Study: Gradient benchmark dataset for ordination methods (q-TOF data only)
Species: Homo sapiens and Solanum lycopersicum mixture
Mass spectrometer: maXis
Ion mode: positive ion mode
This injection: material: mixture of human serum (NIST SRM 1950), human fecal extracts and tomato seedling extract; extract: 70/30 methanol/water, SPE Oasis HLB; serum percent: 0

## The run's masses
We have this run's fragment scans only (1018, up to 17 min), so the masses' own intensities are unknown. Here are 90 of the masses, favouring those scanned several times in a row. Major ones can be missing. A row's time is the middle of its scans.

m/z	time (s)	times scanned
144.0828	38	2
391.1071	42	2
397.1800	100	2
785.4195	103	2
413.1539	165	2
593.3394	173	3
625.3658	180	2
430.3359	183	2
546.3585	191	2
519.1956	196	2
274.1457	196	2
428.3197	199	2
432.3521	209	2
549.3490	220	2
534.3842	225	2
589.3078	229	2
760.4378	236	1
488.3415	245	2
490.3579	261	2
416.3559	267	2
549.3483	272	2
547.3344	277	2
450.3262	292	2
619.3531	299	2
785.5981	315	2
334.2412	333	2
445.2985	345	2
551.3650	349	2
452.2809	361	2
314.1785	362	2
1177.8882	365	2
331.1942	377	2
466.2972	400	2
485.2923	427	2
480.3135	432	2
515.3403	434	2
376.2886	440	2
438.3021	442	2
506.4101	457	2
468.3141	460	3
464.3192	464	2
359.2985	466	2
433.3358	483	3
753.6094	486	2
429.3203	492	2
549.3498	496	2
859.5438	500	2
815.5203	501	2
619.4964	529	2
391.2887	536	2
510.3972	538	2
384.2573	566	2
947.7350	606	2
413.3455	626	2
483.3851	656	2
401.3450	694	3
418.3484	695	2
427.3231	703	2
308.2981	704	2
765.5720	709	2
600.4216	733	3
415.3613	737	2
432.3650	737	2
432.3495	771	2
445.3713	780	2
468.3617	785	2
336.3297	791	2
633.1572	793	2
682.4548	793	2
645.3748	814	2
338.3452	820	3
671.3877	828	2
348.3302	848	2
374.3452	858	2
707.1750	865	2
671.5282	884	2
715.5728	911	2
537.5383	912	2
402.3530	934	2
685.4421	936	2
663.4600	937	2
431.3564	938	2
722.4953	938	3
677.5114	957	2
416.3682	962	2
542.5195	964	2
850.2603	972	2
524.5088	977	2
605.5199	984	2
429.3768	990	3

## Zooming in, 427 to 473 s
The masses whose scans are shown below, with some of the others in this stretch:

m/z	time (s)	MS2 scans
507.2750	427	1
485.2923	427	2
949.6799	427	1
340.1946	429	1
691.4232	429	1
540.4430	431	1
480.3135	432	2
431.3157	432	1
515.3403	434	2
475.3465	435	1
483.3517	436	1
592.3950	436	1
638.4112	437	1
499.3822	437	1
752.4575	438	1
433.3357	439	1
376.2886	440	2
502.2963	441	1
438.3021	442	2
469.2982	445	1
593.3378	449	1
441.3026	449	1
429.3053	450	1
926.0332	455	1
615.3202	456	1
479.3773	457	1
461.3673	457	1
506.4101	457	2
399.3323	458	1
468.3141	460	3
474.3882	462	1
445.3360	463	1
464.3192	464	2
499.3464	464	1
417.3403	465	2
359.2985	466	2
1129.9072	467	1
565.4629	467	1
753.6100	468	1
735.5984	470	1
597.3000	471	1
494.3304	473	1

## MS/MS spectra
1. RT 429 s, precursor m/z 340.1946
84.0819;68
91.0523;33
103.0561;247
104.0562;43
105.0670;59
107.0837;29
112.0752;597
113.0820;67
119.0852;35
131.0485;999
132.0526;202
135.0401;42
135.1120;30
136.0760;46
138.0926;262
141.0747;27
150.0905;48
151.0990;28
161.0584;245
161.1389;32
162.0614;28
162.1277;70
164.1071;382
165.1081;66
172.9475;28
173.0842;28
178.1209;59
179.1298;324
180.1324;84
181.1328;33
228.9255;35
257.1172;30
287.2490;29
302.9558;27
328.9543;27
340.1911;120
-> Ion formula C21H26NO3+; adduct and structure open. A better scan would help confirm this. Estimated probability 0.94.
Peaks: 84.0819: C5H10N+ | 112.0752: C6H10NO+ | 131.0485: C9H7O+ | 136.0760: C8H10NO+ | 138.0926: C8H12NO+ | 162.1277: C11H16N+ | 164.1071: C10H14NO+ | 340.1911: precursor

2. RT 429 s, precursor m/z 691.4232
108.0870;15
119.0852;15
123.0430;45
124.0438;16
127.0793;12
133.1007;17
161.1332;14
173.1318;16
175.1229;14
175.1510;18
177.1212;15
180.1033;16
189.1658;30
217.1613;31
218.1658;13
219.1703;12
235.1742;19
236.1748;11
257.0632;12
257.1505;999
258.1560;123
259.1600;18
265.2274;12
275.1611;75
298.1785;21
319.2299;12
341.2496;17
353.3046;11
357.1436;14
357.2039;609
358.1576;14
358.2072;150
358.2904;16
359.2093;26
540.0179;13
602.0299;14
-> Ion formula probably C40H60NaO8+. Estimated probability 0.82.
Peaks: 257.1505: C15H22NaO2+ | 275.1611: C15H24NaO3+ | 357.2039: C20H30NaO4+

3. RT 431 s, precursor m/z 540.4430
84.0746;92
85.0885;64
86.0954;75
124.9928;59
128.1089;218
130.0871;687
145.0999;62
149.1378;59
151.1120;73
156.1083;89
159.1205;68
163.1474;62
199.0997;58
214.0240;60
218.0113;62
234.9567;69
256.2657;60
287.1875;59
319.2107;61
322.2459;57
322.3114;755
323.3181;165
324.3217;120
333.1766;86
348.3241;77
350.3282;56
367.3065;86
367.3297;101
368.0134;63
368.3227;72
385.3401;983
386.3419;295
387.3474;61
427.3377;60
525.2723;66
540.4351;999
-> Fragments with one fitting formula: 151.1120 C10H15O+, 130.0871 C6H12NO2+. No confident formula. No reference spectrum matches.

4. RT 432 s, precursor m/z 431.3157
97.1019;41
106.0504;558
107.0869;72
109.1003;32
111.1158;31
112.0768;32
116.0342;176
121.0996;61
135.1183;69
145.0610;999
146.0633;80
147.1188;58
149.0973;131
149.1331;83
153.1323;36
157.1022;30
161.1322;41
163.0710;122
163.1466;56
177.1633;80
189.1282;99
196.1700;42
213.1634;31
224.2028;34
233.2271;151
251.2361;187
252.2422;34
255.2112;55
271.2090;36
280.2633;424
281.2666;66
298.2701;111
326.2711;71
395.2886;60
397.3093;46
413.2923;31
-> Tentatively N-3-hydroxy-13-methyl-hexadecanoyl glycyl-serine, CC(C)CCCCCCCCCCCC(O)CC(=O)NCC(=O)NC(CO)C(=O)O or a related isomer (C22H42N2O6, [M+H]+). Estimated probability 0.63. Likely class: Carboxylic acids and derivatives.
Peaks: 97.1019: C7H13+ | 106.0504: C3H8NO3+ | 116.0342: C4H6NO3+ | 145.0610: C5H9N2O3+ | 149.0973: C10H13O+ | 149.1331: C11H17+ | 161.1322: C12H17+ | 163.0710: C5H11N2O4+ | 177.1633: C13H21+ | 189.1282: C13H17O+ | 196.1700: C12H22NO+ | 233.2271: C17H29+ | 255.2112: C19H27+ | 280.2633: C18H34NO+ | 326.2711: C19H36NO3+

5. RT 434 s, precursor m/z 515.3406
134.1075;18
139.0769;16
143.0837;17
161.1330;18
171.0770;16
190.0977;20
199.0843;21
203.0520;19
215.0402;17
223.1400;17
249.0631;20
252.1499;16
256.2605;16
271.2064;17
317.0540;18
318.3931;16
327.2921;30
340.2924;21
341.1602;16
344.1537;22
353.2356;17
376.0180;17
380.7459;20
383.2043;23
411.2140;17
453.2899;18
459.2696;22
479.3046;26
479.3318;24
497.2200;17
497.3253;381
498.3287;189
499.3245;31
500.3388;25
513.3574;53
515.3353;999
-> Ion C29H48NaO6+, likely [M+Na]+ of C29H48O6; structure open. A better scan would help confirm this. Estimated probability 0.83.
Peaks: 161.1330: C12H17+ | 203.0520: C6H12NaO6+ | 271.2064: C19H27O+ | 497.3253: C29H46NaO5+ | 515.3353: precursor

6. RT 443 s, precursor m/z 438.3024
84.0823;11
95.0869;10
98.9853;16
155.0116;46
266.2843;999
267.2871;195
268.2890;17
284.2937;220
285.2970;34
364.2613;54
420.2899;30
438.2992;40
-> A weak lead: LPE O-16:1, C21H44NO6P, [M+H]+. A better scan would help confirm this. Estimated probability 0.54.
Peaks: 155.0116: C3H8O5P+ | 266.2843: C18H36N+ | 364.2613: C18H39NO4P+ | 438.2992: precursor

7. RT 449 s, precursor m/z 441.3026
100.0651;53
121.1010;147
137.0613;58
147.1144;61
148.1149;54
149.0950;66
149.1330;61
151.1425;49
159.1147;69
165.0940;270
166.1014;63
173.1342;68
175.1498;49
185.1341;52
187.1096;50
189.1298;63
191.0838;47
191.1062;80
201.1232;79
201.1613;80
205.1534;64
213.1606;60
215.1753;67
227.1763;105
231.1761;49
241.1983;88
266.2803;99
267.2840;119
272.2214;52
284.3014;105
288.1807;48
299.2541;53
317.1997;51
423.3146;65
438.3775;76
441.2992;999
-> Fragments with one fitting formula: 149.1330 C11H17+, 121.1010 C9H13+. No confident formula. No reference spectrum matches.

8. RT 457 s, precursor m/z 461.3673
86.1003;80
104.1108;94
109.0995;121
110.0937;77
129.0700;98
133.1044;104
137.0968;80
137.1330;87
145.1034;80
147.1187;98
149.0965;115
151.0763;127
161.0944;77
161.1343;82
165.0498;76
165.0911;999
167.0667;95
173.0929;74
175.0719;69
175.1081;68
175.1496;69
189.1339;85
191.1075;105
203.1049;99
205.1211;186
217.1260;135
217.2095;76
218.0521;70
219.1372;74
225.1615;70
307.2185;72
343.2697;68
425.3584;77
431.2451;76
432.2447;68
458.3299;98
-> Ion C29H49O4+, likely [M+H]+ of C29H48O4; structure open. Estimated probability 0.80. Likely class: Prenol lipids.
Ranked candidates for C29H48O4 [M+H]+: 39% 13'-carboxy-alpha-tocopherol, Cc1c(C)c2c(c(C)c1O)CCC(C)(CCCC(C)CCCC(C)CCCC(C)C(=O)O)O2 | 61% other
Peaks: 129.0700: C10H9+ | 137.0968: C9H13O+ | 137.1330: C10H17+ | 149.0965: C10H13O+ | 151.0763: C9H11O2+ | 165.0911: C10H13O2+ | 191.1075: C12H15O2+

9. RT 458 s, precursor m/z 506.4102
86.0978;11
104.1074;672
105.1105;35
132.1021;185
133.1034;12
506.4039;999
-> Fragments with one fitting formula: 132.1021 C6H14NO2+, 104.1074 C5H14NO+. Often a marker: 104.1074 (choline); isomers are possible. Formula candidates: C27H56NO7+, score 0.63. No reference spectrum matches.

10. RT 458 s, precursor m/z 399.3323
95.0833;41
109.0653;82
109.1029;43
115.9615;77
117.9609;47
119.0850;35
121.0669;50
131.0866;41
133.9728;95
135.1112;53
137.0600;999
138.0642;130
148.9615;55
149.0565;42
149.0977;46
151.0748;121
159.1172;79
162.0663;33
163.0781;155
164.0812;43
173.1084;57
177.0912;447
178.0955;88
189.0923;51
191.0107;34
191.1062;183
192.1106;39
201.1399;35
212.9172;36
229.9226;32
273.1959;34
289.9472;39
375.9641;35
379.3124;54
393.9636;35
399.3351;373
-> Fragments with one fitting formula: 159.1172 C12H15+, 109.0653 C7H9O+. No confident formula. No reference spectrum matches.

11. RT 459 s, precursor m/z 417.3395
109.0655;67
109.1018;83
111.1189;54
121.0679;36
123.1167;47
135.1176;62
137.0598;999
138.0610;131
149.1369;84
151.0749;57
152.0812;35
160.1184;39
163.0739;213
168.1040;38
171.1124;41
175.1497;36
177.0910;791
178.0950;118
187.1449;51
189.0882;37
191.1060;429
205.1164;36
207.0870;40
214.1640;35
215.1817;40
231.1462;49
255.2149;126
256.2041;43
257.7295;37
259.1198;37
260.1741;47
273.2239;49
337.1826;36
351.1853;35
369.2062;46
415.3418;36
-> Ion C27H45O3+, likely [M+H]+ of C27H44O3; structure open. Estimated probability 0.77.
Peaks: 109.0655: C7H9O+ | 109.1018: C8H13+ | 123.1167: C9H15+ | 135.1176: C10H15+ | 137.0598: C8H9O2+ | 151.0749: C9H11O2+ | 177.0910: C11H13O2+

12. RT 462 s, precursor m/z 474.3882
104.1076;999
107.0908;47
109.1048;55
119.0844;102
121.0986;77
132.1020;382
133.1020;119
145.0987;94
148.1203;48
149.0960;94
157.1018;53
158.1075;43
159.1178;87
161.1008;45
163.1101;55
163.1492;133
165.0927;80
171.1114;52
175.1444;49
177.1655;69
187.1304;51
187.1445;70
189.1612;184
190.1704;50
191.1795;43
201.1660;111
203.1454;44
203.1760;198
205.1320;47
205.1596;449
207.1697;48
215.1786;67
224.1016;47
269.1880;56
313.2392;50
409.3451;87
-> Fragments with one fitting formula: 163.1492 C12H19+, 159.1178 C12H15+, 157.1018 C12H13+, 133.1020 C10H13+, 104.1076 C5H14NO+. Often a marker: 104.1076 (choline); isomers are possible. No confident formula. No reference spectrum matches.

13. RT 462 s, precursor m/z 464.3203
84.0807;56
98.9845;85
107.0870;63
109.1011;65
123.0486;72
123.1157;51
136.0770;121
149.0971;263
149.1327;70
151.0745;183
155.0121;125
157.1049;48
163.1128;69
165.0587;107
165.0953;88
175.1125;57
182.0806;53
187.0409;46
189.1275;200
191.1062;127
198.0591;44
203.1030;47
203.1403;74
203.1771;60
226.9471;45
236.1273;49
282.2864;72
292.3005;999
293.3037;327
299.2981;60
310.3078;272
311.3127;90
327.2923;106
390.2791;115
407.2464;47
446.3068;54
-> A weak lead: LPE O-18:2, C23H46NO6P, [M+H]+. A better scan would help confirm this. Estimated probability 0.69.
Peaks: 84.0807: C5H10N+ | 98.9845: H4O4P+ | 109.1011: C8H13+ | 149.0971: C10H13O+ | 149.1327: C11H17+ | 163.1128: C11H15O+ | 175.1125: C12H15O+ | 182.0806: C9H12NO3+ | 189.1275: C13H17O+ | 191.1062: C12H15O2+ | 292.3005: C20H38N+ | 390.2791: C20H41NO4P+

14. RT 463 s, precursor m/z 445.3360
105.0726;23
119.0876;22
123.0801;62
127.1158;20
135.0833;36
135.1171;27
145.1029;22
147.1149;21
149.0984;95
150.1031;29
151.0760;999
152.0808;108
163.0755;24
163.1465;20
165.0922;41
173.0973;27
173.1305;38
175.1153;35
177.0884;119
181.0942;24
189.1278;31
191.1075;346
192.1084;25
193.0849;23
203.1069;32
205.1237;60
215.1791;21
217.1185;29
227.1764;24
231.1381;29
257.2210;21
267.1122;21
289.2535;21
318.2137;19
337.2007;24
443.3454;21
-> Ion C28H45O4+, likely [M+H]+ of C28H44O4; structure open. Estimated probability 0.85. Likely class: Prenol lipids.
Peaks: 123.0801: C8H11O+ | 151.0760: C9H11O2+ | 165.0922: C10H13O2+ | 191.1075: C12H15O2+ | 205.1237: C13H17O2+

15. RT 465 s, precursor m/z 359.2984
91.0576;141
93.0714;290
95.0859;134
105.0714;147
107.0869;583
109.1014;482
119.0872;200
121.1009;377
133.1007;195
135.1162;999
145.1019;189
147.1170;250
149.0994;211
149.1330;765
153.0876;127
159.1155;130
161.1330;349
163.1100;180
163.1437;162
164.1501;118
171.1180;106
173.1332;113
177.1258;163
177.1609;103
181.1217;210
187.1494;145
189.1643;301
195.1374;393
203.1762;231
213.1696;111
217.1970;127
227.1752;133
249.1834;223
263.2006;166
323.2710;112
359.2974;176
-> Tentatively Lithocholic acid, CC(CCC(=O)O)C1CCC2C3CCC4CC(O)CCC4(C)C3CCC12C or a related isomer (C24H40O3, [M+H-H2O]+). Estimated probability 0.51. Likely class: Steroids and steroid derivatives. A better scan would help confirm this.
Ranked candidates for C24H40O3 [M+H-H2O]+: 43% Lithocholic acid, CC(CCC(=O)O)C1CCC2C3CCC4CC(O)CCC4(C)C3CCC12C | 4% CC(CCC(=O)O)C1CCC2C3CCC4CCCC(O)C4(C)C3CCC12C | 3% CC(CCC1CCC2C3CCC4CC(O)CCC4(C)C3CCC12C)C(=O)O | 50% other
Peaks: 95.0859: C7H11+ | 109.1014: C8H13+ | 121.1009: C9H13+ | 133.1007: C10H13+ | 135.1162: C10H15+ | 145.1019: C11H13+ | 147.1170: C11H15+ | 149.1330: C11H17+ | 161.1330: C12H17+ | 171.1180: C13H15+ | 173.1332: C13H17+ | 187.1494: C14H19+ | 189.1643: C14H21+ | 195.1374: C12H19O2+ | 263.2006: C17H27O2+ | 359.2974: precursor

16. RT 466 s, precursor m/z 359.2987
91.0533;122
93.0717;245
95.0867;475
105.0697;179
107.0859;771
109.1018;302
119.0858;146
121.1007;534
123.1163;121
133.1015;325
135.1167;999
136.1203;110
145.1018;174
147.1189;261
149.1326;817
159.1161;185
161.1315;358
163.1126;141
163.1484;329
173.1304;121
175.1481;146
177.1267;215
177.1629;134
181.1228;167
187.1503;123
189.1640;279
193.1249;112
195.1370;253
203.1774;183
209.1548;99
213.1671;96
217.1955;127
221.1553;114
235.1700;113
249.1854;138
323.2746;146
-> Tentatively Lithocholic acid, CC(CCC(=O)O)C1CCC2C3CCC4CC(O)CCC4(C)C3CCC12C or a related isomer (C24H40O3, [M+H-H2O]+). Estimated probability 0.54.
Ranked candidates for C24H40O3 [M+H-H2O]+: 48% Lithocholic acid, CC(CCC(=O)O)C1CCC2C3CCC4CC(O)CCC4(C)C3CCC12C | 4% CC(CCC(=O)O)C1CCC2C3CCC4CCCC(O)C4(C)C3CCC12C | 3% CC(CCC1CCC2C3CCC4CC(O)CCC4(C)C3CCC12C)C(=O)O | 45% other
Peaks: 95.0867: C7H11+ | 105.0697: C8H9+ | 107.0859: C8H11+ | 109.1018: C8H13+ | 119.0858: C9H11+ | 121.1007: C9H13+ | 123.1163: C9H15+ | 133.1015: C10H13+ | 135.1167: C10H15+ | 145.1018: C11H13+ | 149.1326: C11H17+ | 163.1126: C11H15O+ | 163.1484: C12H19+ | 175.1481: C13H19+ | 181.1228: C11H17O2+ | 189.1640: C14H21+ | 209.1548: C13H21O2+ | 217.1955: C16H25+ | 235.1700: C15H23O2+ | 249.1854: C16H25O2+ | 323.2746: C24H35+

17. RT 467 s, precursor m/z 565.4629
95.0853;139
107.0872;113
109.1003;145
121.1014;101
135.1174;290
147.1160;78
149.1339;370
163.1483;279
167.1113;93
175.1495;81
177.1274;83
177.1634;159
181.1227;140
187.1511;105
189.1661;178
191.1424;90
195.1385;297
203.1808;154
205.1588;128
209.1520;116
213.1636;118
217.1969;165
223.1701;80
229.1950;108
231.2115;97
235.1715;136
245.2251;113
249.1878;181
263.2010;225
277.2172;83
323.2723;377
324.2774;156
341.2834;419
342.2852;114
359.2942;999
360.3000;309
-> Fragments with one fitting formula: 163.1483 C12H19+, 135.1174 C10H15+, 121.1014 C9H13+, 95.0853 C7H11+. No confident formula. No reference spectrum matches.

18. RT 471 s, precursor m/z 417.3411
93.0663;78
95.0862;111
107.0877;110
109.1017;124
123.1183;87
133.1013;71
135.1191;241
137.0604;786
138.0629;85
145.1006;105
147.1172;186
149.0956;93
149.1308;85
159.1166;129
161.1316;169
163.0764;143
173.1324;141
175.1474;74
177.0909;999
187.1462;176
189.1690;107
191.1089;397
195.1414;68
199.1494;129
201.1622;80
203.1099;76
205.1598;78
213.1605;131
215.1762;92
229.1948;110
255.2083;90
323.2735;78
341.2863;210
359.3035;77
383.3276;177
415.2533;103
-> Ion formula probably C27H45O3+. Estimated probability 0.84.
Ranked candidates: 34% Calcitriol, C=C1C(=CC=C2CCCC3(C)C2CCC3C(C)CCCC(C)(C)O)CC(O)CC1O as [M+H]+ | 13% Secalciferol, C=C1CCC(O)CC1=CC=C1CCCC2(C)C1CCC2C(C)CCC(O)C(C)(C)O as [M+H]+ | 4% [16]-Gingerol, CCCCCCCCCCCCCCCC(O)CC(=O)CCc1ccc(O)c(OC)c1 as [M+H-H2O]+ | 49% other
Peaks: 95.0862: C7H11+ | 109.1017: C8H13+ | 133.1013: C10H13+ | 137.0604: C8H9O2+ | 145.1006: C11H13+ | 147.1172: C11H15+ | 149.0956: C10H13O+ | 159.1166: C12H15+ | 163.0764: C10H11O2+ | 173.1324: C13H17+ | 177.0909: C11H13O2+ | 199.1494: C15H19+ | 205.1598: C14H21O+ | 229.1948: C17H25+ | 323.2735: C24H35+ | 341.2863: C24H37O+

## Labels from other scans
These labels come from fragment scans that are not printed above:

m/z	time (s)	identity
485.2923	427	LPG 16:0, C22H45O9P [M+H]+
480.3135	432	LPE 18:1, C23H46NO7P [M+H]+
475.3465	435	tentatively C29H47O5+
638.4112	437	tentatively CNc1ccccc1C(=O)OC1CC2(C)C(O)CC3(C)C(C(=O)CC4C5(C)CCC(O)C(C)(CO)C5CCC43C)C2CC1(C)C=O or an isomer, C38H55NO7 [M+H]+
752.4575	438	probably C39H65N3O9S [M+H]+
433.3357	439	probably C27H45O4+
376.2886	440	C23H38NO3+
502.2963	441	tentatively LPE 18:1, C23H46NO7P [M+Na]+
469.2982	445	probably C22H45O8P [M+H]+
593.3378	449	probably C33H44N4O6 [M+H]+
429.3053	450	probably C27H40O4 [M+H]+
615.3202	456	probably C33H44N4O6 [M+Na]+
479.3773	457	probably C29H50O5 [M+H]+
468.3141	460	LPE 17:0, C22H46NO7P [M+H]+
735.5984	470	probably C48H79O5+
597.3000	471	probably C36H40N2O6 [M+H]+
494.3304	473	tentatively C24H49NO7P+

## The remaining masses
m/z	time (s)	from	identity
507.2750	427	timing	probably [M+Na]+ of the molecule that gives 485.2923 (LPG 16:0)
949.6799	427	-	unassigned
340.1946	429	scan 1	probably C21H26NO3+
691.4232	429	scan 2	tentatively C40H60NaO8+
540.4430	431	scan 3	unassigned
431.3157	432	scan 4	tentatively N-3-hydroxy-13-methyl-hexadecanoyl glycyl-serine or an isomer, C22H42N2O6 [M+H]+
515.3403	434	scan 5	probably C29H48O6 [M+Na]+
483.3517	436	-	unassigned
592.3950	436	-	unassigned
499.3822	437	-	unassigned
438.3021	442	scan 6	tentatively LPE O-16:1, C21H44NO6P [M+H]+
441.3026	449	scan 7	unassigned
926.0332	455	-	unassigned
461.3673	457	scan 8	probably C29H48O4 [M+H]+
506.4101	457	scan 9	unassigned
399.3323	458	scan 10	unassigned
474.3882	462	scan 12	unassigned
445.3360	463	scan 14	probably C28H44O4 [M+H]+
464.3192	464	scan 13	tentatively LPE O-18:2, C23H46NO6P [M+H]+
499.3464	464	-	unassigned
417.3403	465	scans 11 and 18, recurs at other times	probably C27H44O3 [M+H]+ (perhaps background, or a peak's tail)
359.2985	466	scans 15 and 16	tentatively Lithocholic acid or an isomer, C24H40O3 [M+H-H2O]+
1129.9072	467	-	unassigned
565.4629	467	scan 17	unassigned
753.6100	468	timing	probably [2M+H]+ of the molecule that gives 359.2985 (tentatively Lithocholic acid or an isomer)

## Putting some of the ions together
- At 427 s, 2 masses probably come from one molecule, LPG 16:0 (C22H45O9P): 485.2923 [M+H]+ and 507.2750 [M+Na]+.
- At 466 s, 2 masses probably come from one molecule, tentatively Lithocholic acid or an isomer (C24H40O3): 359.2985 [M+H-H2O]+ and 753.6100 [2M+H]+.